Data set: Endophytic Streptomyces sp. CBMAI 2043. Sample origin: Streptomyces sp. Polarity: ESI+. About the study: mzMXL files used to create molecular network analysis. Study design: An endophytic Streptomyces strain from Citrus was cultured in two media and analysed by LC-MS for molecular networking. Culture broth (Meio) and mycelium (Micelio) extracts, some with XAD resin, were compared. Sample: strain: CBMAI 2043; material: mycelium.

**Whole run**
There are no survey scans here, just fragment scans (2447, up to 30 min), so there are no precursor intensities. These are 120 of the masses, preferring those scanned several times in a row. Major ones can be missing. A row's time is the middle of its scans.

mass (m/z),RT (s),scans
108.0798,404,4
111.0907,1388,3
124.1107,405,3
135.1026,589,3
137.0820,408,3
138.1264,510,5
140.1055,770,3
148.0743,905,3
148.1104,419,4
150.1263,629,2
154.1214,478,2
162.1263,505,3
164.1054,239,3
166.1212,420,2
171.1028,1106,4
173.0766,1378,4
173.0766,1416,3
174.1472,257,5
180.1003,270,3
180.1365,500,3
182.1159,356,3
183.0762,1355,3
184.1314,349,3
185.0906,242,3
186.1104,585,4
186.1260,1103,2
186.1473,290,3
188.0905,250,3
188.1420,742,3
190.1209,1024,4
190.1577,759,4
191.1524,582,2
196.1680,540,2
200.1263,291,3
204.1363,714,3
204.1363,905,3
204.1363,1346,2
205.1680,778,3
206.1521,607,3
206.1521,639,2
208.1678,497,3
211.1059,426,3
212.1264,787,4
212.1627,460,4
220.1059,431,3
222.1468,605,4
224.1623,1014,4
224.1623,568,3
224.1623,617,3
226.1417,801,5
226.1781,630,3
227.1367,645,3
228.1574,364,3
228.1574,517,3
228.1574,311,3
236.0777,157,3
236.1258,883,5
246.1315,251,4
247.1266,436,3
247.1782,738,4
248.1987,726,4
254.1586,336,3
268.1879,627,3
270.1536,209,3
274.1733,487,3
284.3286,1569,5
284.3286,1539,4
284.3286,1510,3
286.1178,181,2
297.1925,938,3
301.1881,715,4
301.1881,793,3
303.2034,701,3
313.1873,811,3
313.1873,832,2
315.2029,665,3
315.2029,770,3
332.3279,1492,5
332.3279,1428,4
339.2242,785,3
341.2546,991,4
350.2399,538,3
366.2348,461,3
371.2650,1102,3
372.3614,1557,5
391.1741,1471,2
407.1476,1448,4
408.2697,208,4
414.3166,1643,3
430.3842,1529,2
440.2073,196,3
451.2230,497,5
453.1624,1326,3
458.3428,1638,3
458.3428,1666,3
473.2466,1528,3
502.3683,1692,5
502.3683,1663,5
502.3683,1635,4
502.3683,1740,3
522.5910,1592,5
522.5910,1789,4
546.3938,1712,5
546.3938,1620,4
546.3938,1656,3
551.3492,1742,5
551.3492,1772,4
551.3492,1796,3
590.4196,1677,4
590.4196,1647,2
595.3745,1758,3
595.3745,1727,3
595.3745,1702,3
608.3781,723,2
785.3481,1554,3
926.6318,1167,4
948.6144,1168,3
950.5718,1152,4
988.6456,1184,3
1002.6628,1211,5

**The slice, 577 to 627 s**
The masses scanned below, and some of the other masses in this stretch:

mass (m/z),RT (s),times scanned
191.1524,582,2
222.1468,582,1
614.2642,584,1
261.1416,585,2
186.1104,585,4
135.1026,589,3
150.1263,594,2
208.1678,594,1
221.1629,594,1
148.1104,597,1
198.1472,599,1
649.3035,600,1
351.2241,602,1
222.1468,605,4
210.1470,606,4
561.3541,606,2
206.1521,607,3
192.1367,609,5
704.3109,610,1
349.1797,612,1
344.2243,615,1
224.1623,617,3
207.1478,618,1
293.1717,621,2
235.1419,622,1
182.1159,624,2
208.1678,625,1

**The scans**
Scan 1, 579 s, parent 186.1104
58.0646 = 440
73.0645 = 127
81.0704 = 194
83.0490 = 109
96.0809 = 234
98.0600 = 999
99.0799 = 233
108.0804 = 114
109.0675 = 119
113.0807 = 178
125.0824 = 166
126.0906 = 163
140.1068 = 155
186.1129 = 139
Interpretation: The ion is C9H16NO3+.
Annotated peaks: 58.0646 = C3H8N+; 73.0645 = C4H9O+; 81.0704 = C6H9+; 83.0490 = C5H7O+; 96.0809 = C6H10N+ loss of C3H6O3; 98.0600 = C5H8NO+ loss of C4H8O2; 99.0799 = C6H11O+ loss of C3H5NO2; 108.0804 = C7H10N+ loss of C2H6O3; 126.0906 = C7H12NO+ loss of C2H4O2; 140.1068 = C8H14NO+ loss of CH2O2; 186.1129 = precursor

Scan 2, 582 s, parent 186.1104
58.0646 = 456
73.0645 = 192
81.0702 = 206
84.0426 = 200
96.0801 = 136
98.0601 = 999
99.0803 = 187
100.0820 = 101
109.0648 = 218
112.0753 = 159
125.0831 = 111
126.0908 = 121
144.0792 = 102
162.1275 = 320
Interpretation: Ion formula probably C9H16NO3+.
Annotated peaks: 58.0646 = C3H8N+; 73.0645 = C4H9O+; 81.0702 = C6H9+; 96.0801 = C6H10N+ loss of C3H6O3; 98.0601 = C5H8NO+ loss of C4H8O2; 99.0803 = C6H11O+ loss of C3H5NO2; 109.0648 = C7H9O+ loss of C2H7NO2; 112.0753 = C6H10NO+ loss of C3H6O2; 126.0908 = C7H12NO+ loss of C2H4O2

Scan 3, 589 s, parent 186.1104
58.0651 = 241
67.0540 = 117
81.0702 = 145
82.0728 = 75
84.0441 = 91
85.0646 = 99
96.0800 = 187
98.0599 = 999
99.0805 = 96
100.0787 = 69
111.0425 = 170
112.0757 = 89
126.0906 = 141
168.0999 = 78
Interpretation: The ion is C9H16NO3+.
Annotated peaks: 58.0651 = C3H8N+; 67.0540 = C5H7+; 81.0702 = C6H9+; 84.0441 = C4H6NO+; 85.0646 = C5H9O+; 96.0800 = C6H10N+ loss of C3H6O3; 98.0599 = C5H8NO+ loss of C4H8O2; 99.0805 = C6H11O+ loss of C3H5NO2; 112.0757 = C6H10NO+ loss of C3H6O2; 126.0906 = C7H12NO+ loss of C2H4O2

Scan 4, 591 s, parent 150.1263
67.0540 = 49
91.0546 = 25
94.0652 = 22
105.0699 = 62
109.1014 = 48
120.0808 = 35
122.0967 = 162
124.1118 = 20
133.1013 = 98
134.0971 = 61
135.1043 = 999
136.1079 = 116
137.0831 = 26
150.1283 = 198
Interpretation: The ion is C10H16N+.
Annotated peaks: 67.0540 = C5H7+ loss of C5H9N; 105.0699 = C8H9+ loss of C2H7N; 109.1014 = C8H13+ loss of C2H3N; 122.0967 = C8H12N+ loss of C2H4; 133.1013 = C10H13+ loss of NH3; 134.0971 = C9H12N+ loss of CH4; 135.1043 = C9H13N+•; 150.1283 = precursor

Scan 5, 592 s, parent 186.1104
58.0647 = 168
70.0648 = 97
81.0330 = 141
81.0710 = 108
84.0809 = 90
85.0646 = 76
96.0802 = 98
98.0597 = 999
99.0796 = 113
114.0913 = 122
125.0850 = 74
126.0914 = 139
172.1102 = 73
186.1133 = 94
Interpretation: The ion is C9H16NO3+.
Annotated peaks: 58.0647 = C3H8N+; 70.0648 = C4H8N+; 81.0330 = C5H5O+; 84.0809 = C5H10N+; 85.0646 = C5H9O+; 96.0802 = C6H10N+ loss of C3H6O3; 98.0597 = C5H8NO+ loss of C4H8O2; 99.0796 = C6H11O+ loss of C3H5NO2; 114.0913 = C6H12NO+ loss of C3H4O2; 126.0914 = C7H12NO+ loss of C2H4O2; 186.1133 = precursor

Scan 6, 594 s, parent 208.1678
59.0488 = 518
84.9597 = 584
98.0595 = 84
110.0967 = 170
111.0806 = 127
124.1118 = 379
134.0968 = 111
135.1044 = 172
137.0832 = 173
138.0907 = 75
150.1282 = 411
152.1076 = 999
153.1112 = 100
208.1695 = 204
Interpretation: C13H22NO+; most likely C13H21NO as [M+H]+. No structure assigned.
Annotated peaks: 59.0488 = C3H7O+; 98.0595 = C5H8NO+; 110.0967 = C7H12N+ loss of C6H10O; 111.0806 = C7H11O+ loss of C6H11N; 124.1118 = C8H14N+ loss of C5H8O; 134.0968 = C9H12N+ loss of C4H10O; 135.1044 = C9H13N+•; 137.0832 = C8H11NO+•; 138.0907 = C8H12NO+ loss of C5H10; 150.1282 = C10H16N+ loss of C3H6O; 152.1076 = C9H14NO+ loss of C4H8; 208.1695 = precursor

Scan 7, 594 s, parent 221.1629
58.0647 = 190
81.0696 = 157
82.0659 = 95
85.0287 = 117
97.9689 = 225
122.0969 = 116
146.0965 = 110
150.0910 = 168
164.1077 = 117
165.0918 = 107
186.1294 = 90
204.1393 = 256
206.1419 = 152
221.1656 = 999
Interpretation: C13H21N2O+; most likely C13H20N2O as [M+H]+. No structure assigned.
Annotated peaks: 58.0647 = C3H8N+; 81.0696 = C6H9+; 82.0659 = C5H8N+; 122.0969 = C8H12N+ loss of C5H9NO; 146.0965 = C10H12N+ loss of C3H9NO; 150.0910 = C9H12NO+ loss of C4H9N; 164.1077 = C10H14NO+ loss of C3H7N; 204.1393 = C13H18NO+ loss of NH3; 206.1419 = C12H18N2O+•; 221.1656 = precursor

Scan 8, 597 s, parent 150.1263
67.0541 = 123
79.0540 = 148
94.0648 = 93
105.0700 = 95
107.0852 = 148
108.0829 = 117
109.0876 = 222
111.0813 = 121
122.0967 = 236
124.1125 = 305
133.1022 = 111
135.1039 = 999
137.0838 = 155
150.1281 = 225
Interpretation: The ion is C10H16N+. A better scan would help confirm this.
Annotated peaks: 67.0541 = C5H7+ loss of C5H9N; 79.0540 = C6H7+ loss of C4H9N; 94.0648 = C6H8N+ loss of C4H8; 105.0700 = C8H9+ loss of C2H7N; 107.0852 = C8H11+ loss of C2H5N; 122.0967 = C8H12N+ loss of C2H4; 124.1125 = C8H14N+ loss of C2H2; 133.1022 = C10H13+ loss of NH3; 135.1039 = C9H13N+•; 150.1281 = precursor

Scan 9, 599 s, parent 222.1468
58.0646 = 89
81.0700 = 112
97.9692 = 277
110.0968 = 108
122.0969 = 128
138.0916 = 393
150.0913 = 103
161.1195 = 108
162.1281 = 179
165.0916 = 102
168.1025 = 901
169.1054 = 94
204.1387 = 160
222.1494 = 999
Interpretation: The ion is C13H20NO2+.
Annotated peaks: 58.0646 = C3H8N+; 81.0700 = C6H9+; 110.0968 = C7H12N+; 122.0969 = C8H12N+; 138.0916 = C8H12NO+ loss of C5H8O; 150.0913 = C9H12NO+ loss of C4H8O; 161.1195 = C11H15N+•; 162.1281 = C11H16N+ loss of C2H4O2; 165.0916 = C10H13O2+ loss of C3H7N; 168.1025 = C9H14NO2+ loss of C4H6; 204.1387 = C13H18NO+ loss of H2O; 222.1494 = precursor

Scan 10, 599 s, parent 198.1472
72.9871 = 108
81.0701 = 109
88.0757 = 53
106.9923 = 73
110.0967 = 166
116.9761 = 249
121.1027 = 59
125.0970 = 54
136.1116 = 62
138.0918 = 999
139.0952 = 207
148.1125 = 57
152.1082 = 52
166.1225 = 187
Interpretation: C11H20NO2+; most likely C11H19NO2 as [M+H]+. No structure assigned.
Annotated peaks: 81.0701 = C6H9+; 88.0757 = C4H10NO+; 110.0967 = C7H12N+ loss of C4H8O2; 125.0970 = C8H13O+ loss of C3H7NO; 136.1116 = C9H14N+ loss of C2H6O2; 138.0918 = C8H12NO+ loss of C3H8O; 148.1125 = C10H14N+; 166.1225 = C10H16NO+ loss of CH4O

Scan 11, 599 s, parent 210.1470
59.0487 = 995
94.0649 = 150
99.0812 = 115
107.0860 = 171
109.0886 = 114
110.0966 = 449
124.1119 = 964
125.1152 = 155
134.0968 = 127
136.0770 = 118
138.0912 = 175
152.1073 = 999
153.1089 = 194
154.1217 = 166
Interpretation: The ion is C12H20NO2+.
Annotated peaks: 59.0487 = C3H7O+; 94.0649 = C6H8N+; 99.0812 = C6H11O+; 107.0860 = C8H11+; 110.0966 = C7H12N+; 124.1119 = C8H14N+ loss of C4H6O2; 134.0968 = C9H12N+ loss of C3H8O2; 138.0912 = C8H12NO+ loss of C4H8O; 152.1073 = C9H14NO+ loss of C3H6O

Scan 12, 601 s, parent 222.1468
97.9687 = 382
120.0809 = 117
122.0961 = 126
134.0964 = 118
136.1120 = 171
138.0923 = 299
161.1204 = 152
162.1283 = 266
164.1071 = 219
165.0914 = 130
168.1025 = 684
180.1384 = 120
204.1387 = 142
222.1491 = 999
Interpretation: The ion is C13H20NO2+.
Annotated peaks: 120.0809 = C8H10N+; 122.0961 = C8H12N+; 134.0964 = C9H12N+ loss of C4H8O2; 136.1120 = C9H14N+ loss of C4H6O2; 138.0923 = C8H12NO+ loss of C5H8O; 161.1204 = C11H15N+•; 162.1283 = C11H16N+ loss of C2H4O2; 164.1071 = C10H14NO+ loss of C3H6O; 165.0914 = C10H13O2+ loss of C3H7N; 168.1025 = C9H14NO2+ loss of C4H6; 180.1384 = C11H18NO+ loss of C2H2O; 204.1387 = C13H18NO+ loss of H2O; 222.1491 = precursor

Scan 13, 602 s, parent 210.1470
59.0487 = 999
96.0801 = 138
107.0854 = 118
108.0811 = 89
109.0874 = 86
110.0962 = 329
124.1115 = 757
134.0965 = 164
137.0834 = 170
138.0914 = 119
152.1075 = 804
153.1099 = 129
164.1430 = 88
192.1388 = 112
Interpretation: The ion is C12H20NO2+.
Annotated peaks: 59.0487 = C3H7O+; 96.0801 = C6H10N+; 107.0854 = C8H11+; 108.0811 = C7H10N+; 110.0962 = C7H12N+; 124.1115 = C8H14N+ loss of C4H6O2; 134.0965 = C9H12N+ loss of C3H8O2; 137.0834 = C8H11NO+•; 138.0914 = C8H12NO+ loss of C4H8O; 152.1075 = C9H14NO+ loss of C3H6O; 164.1430 = C11H18N+ loss of CH2O2; 192.1388 = C12H18NO+ loss of H2O

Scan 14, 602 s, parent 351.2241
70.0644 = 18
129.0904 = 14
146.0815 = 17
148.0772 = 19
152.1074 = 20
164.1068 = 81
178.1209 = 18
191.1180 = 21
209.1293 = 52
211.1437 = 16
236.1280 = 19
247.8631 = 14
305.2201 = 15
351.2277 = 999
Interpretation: Ranked ion formulas (unconfirmed): C19H31N2O4+, score 0.82. The first would be C19H30N2O4 as [M+H]+. Under C19H31N2O4+: fragment formulas: 236.1280 C13H18NO3+, 211.1437 C11H19N2O2+, 209.1293 C11H17N2O2+, 191.1180 C11H15N2O+, 164.1068 C10H14NO+, 152.1074 C9H14NO+, 146.0815 C6H12NO3+, 129.0904 C7H13O2+, 70.0644 C4H8N+.

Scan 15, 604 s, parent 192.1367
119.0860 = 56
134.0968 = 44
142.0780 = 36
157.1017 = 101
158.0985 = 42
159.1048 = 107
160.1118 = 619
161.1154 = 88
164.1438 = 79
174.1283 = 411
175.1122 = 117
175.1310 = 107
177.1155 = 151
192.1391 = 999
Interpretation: C12H18NO+; most likely C12H17NO as [M+H]+. No structure assigned.
Annotated peaks: 119.0860 = C9H11+ loss of C3H7NO; 134.0968 = C9H12N+ loss of C3H6O; 157.1017 = C12H13+ loss of H2O + NH3; 159.1048 = C11H13N+•; 160.1118 = C11H14N+ loss of CH4O; 164.1438 = C11H18N+ loss of CO; 174.1283 = C12H16N+ loss of H2O; 175.1122 = C12H15O+ loss of NH3; 177.1155 = C11H15NO+•; 192.1391 = precursor

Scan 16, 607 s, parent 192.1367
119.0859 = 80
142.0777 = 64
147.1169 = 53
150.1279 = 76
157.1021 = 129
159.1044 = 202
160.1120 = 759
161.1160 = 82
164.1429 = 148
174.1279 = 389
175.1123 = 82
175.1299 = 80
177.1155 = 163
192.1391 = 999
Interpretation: The ion is C12H18NO+.
Annotated peaks: 119.0859 = C9H11+ loss of C3H7NO; 147.1169 = C11H15+ loss of CH3NO; 150.1279 = C10H16N+ loss of C2H2O; 157.1021 = C12H13+ loss of H2O + NH3; 159.1044 = C11H13N+•; 160.1120 = C11H14N+ loss of CH4O; 164.1429 = C11H18N+ loss of CO; 174.1279 = C12H16N+ loss of H2O; 175.1123 = C12H15O+ loss of NH3; 177.1155 = C11H15NO+•; 192.1391 = precursor

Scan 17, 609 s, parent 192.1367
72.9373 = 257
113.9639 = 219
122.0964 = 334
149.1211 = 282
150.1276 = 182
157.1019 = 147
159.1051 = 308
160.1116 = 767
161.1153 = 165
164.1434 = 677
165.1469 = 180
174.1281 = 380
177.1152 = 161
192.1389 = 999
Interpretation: The ion is C12H18NO+.
Annotated peaks: 122.0964 = C8H12N+ loss of C4H6O; 150.1276 = C10H16N+ loss of C2H2O; 157.1019 = C12H13+ loss of H2O + NH3; 159.1051 = C11H13N+•; 160.1116 = C11H14N+ loss of CH4O; 164.1434 = C11H18N+ loss of CO; 174.1281 = C12H16N+ loss of H2O; 177.1152 = C11H15NO+•; 192.1389 = precursor

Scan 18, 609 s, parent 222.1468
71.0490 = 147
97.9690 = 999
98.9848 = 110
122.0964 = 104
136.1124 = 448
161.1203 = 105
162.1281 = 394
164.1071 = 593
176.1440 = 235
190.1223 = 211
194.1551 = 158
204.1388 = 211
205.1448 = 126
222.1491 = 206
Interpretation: The ion is C13H20NO2+.
Annotated peaks: 71.0490 = C4H7O+; 122.0964 = C8H12N+; 136.1124 = C9H14N+ loss of C4H6O2; 161.1203 = C11H15N+•; 162.1281 = C11H16N+ loss of C2H4O2; 164.1071 = C10H14NO+ loss of C3H6O; 176.1440 = C12H18N+ loss of CH2O2; 190.1223 = C12H16NO+ loss of CH4O; 194.1551 = C12H20NO+ loss of CO; 204.1388 = C13H18NO+ loss of H2O; 222.1491 = precursor

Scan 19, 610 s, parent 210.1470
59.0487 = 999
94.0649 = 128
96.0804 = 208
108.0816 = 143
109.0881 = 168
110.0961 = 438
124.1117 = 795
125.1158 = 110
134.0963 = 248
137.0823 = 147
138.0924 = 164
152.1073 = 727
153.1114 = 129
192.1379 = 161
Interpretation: The ion is C12H20NO2+.
Annotated peaks: 59.0487 = C3H7O+; 94.0649 = C6H8N+; 96.0804 = C6H10N+; 108.0816 = C7H10N+; 110.0961 = C7H12N+; 124.1117 = C8H14N+ loss of C4H6O2; 134.0963 = C9H12N+ loss of C3H8O2; 138.0924 = C8H12NO+ loss of C4H8O; 152.1073 = C9H14NO+ loss of C3H6O; 192.1379 = C12H18NO+ loss of H2O

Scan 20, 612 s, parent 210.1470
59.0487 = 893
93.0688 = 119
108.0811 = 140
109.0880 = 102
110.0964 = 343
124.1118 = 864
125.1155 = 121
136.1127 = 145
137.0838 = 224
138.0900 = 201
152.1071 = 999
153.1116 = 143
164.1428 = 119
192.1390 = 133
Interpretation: The ion is C12H20NO2+.
Annotated peaks: 59.0487 = C3H7O+; 108.0811 = C7H10N+; 110.0964 = C7H12N+; 124.1118 = C8H14N+ loss of C4H6O2; 136.1127 = C9H14N+ loss of C3H6O2; 137.0838 = C8H11NO+•; 152.1071 = C9H14NO+ loss of C3H6O; 164.1428 = C11H18N+ loss of CH2O2; 192.1390 = C12H18NO+ loss of H2O

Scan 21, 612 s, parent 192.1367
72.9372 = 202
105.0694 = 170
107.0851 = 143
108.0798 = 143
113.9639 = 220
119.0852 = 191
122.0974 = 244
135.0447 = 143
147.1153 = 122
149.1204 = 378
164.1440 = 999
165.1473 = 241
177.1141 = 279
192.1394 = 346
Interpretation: C12H18NO+; most likely C12H17NO as [M+H]+. No structure assigned.
Annotated peaks: 105.0694 = C8H9+ loss of C4H9NO; 107.0851 = C8H11+ loss of C4H7NO; 119.0852 = C9H11+ loss of C3H7NO; 122.0974 = C8H12N+ loss of C4H6O; 149.1204 = C10H15N+•; 164.1440 = C11H18N+ loss of CO; 192.1394 = precursor

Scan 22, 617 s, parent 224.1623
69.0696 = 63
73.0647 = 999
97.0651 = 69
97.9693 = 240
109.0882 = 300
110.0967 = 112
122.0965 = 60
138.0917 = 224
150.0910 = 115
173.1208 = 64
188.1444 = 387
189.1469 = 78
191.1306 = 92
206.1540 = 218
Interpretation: C13H22NO2+; most likely C13H21NO2 as [M+H]+. No structure assigned.
Annotated peaks: 69.0696 = C5H9+; 73.0647 = C4H9O+; 97.0651 = C6H9O+; 110.0967 = C7H12N+; 122.0965 = C8H12N+; 138.0917 = C8H12NO+ loss of C5H10O; 150.0910 = C9H12NO+ loss of C4H10O; 188.1444 = C13H18N+ loss of 2 H2O; 206.1540 = C13H20NO+ loss of H2O

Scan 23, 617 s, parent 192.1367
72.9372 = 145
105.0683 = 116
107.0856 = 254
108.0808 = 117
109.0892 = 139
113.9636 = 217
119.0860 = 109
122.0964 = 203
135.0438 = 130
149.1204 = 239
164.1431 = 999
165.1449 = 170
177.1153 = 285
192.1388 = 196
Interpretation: C12H18NO+; most likely C12H17NO as [M+H]+. No structure assigned.
Annotated peaks: 107.0856 = C8H11+ loss of C4H7NO; 108.0808 = C7H10N+ loss of C5H8O; 119.0860 = C9H11+ loss of C3H7NO; 122.0964 = C8H12N+ loss of C4H6O; 149.1204 = C10H15N+•; 164.1431 = C11H18N+ loss of CO; 177.1153 = C11H15NO+•; 192.1388 = precursor

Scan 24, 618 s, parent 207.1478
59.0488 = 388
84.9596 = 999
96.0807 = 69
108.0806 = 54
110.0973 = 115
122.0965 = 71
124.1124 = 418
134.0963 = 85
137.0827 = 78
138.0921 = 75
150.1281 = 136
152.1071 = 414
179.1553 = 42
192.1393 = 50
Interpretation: Ion formula probably C12H19N2O+.
Annotated peaks: 59.0488 = C3H7O+; 96.0807 = C6H10N+; 108.0806 = C7H10N+ loss of C5H9NO; 110.0973 = C7H12N+ loss of C5H7NO; 122.0965 = C8H12N+ loss of C4H7NO; 124.1124 = C8H14N+ loss of C4H5NO; 134.0963 = C9H12N+ loss of C3H7NO; 138.0921 = C8H12NO+ loss of C4H7N; 150.1281 = C10H16N+ loss of C2H3NO; 152.1071 = C9H14NO+ loss of C3H5N; 179.1553 = C11H19N2+ loss of CO
Ranked candidates for C12H18N2O [M+H]+: 49% Oxotremorine, O=C1CCCN1CC#CCN1CCCC1; 51% not listed

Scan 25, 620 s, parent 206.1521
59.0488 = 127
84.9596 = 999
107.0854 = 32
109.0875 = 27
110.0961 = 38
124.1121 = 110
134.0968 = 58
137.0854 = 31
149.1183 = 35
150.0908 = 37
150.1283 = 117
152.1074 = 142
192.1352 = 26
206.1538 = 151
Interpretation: C13H20NO+; most likely C13H19NO as [M+H]+. No structure assigned. Some main peaks are unassigned, so the spectrum may be mixed.

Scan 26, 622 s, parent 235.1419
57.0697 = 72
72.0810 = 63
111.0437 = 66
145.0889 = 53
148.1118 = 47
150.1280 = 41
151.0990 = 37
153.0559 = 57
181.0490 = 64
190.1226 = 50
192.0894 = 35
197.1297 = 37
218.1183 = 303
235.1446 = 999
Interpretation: Ion formula probably C13H19N2O2+.
Annotated peaks: 57.0697 = C4H9+; 72.0810 = C4H10N+; 111.0437 = C6H7O2+; 145.0889 = C10H11N+•; 148.1118 = C10H14N+ loss of C3H5NO2; 150.1280 = C10H16N+ loss of C3H3NO2; 151.0990 = C9H13NO+•; 190.1226 = C12H16NO+ loss of CH3NO; 192.0894 = C10H12N2O2+•; 218.1183 = C13H16NO2+ loss of NH3; 235.1446 = precursor

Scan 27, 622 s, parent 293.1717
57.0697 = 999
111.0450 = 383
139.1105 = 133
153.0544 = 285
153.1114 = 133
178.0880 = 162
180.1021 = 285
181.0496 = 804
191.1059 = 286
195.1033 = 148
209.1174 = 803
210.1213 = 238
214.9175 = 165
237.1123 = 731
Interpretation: Losses from the precursor: C4H8 to 237.1123. By mass alone: 57.0697 C4H9+.

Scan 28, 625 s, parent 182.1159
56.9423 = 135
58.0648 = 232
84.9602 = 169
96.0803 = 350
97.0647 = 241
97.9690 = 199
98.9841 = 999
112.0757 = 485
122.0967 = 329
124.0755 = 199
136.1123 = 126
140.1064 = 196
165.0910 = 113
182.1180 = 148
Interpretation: C10H16NO2+; most likely C10H15NO2 as [M+H]+. No structure assigned.
Annotated peaks: 58.0648 = C3H8N+; 96.0803 = C6H10N+ loss of C4H6O2; 97.0647 = C6H9O+ loss of C4H7NO; 112.0757 = C6H10NO+ loss of C4H6O; 122.0967 = C8H12N+ loss of C2H4O2; 124.0755 = C7H10NO+ loss of C3H6O; 136.1123 = C9H14N+ loss of CH2O2; 140.1064 = C8H14NO+ loss of C2H2O; 165.0910 = C10H13O2+ loss of NH3; 182.1180 = precursor

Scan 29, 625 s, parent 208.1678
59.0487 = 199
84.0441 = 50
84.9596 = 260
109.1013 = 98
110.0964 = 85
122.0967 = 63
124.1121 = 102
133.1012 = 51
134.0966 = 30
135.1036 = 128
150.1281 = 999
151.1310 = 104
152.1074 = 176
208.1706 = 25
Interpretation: The ion is C13H22NO+.
Annotated peaks: 59.0487 = C3H7O+; 84.0441 = C4H6NO+; 109.1013 = C8H13+ loss of C5H9NO; 110.0964 = C7H12N+ loss of C6H10O; 122.0967 = C8H12N+ loss of C5H10O; 124.1121 = C8H14N+ loss of C5H8O; 133.1012 = C10H13+ loss of C3H9NO; 135.1036 = C9H13N+•; 150.1281 = C10H16N+ loss of C3H6O; 152.1074 = C9H14NO+ loss of C4H8; 208.1706 = precursor

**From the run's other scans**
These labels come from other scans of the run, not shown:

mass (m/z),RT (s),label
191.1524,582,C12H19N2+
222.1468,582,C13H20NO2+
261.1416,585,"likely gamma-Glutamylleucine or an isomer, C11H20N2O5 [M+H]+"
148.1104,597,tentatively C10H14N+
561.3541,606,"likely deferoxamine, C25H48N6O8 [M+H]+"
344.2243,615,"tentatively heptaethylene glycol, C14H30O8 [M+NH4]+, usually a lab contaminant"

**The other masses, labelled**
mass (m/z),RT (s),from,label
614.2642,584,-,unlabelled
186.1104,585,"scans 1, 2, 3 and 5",C9H16NO3+
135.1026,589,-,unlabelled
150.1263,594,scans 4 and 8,C10H16N+
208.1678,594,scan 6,probably C13H21NO [M+H]+
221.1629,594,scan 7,probably C13H20N2O [M+H]+
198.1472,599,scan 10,probably C11H19NO2 [M+H]+
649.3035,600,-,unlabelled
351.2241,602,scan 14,unlabelled
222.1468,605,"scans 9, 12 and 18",C13H20NO2+
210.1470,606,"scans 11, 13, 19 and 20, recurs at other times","C12H20NO2+ (perhaps background, or a peak's tail)"
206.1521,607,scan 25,probably C13H19NO [M+H]+ (the spectrum may be mixed)
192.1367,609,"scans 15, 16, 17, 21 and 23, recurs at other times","probably C12H17NO [M+H]+ (perhaps background, or a peak's tail)"
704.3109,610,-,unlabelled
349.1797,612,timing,"probably [M+Na]+ of the molecule that gives 344.2243 (tentatively heptaethylene glycol), usually a lab contaminant"
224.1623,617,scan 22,probably C13H21NO2 [M+H]+
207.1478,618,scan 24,tentatively C12H19N2O+
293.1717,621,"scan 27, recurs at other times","unlabelled (perhaps background, or a peak's tail)"
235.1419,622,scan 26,tentatively C13H19N2O2+
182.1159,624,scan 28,probably C10H15NO2 [M+H]+
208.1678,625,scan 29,C13H22NO+

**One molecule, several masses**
- At 615 s, 2 masses probably come from one molecule, tentatively heptaethylene glycol (C14H30O8), usually a lab contaminant: 344.2243 [M+NH4]+ and 349.1797 [M+Na]+.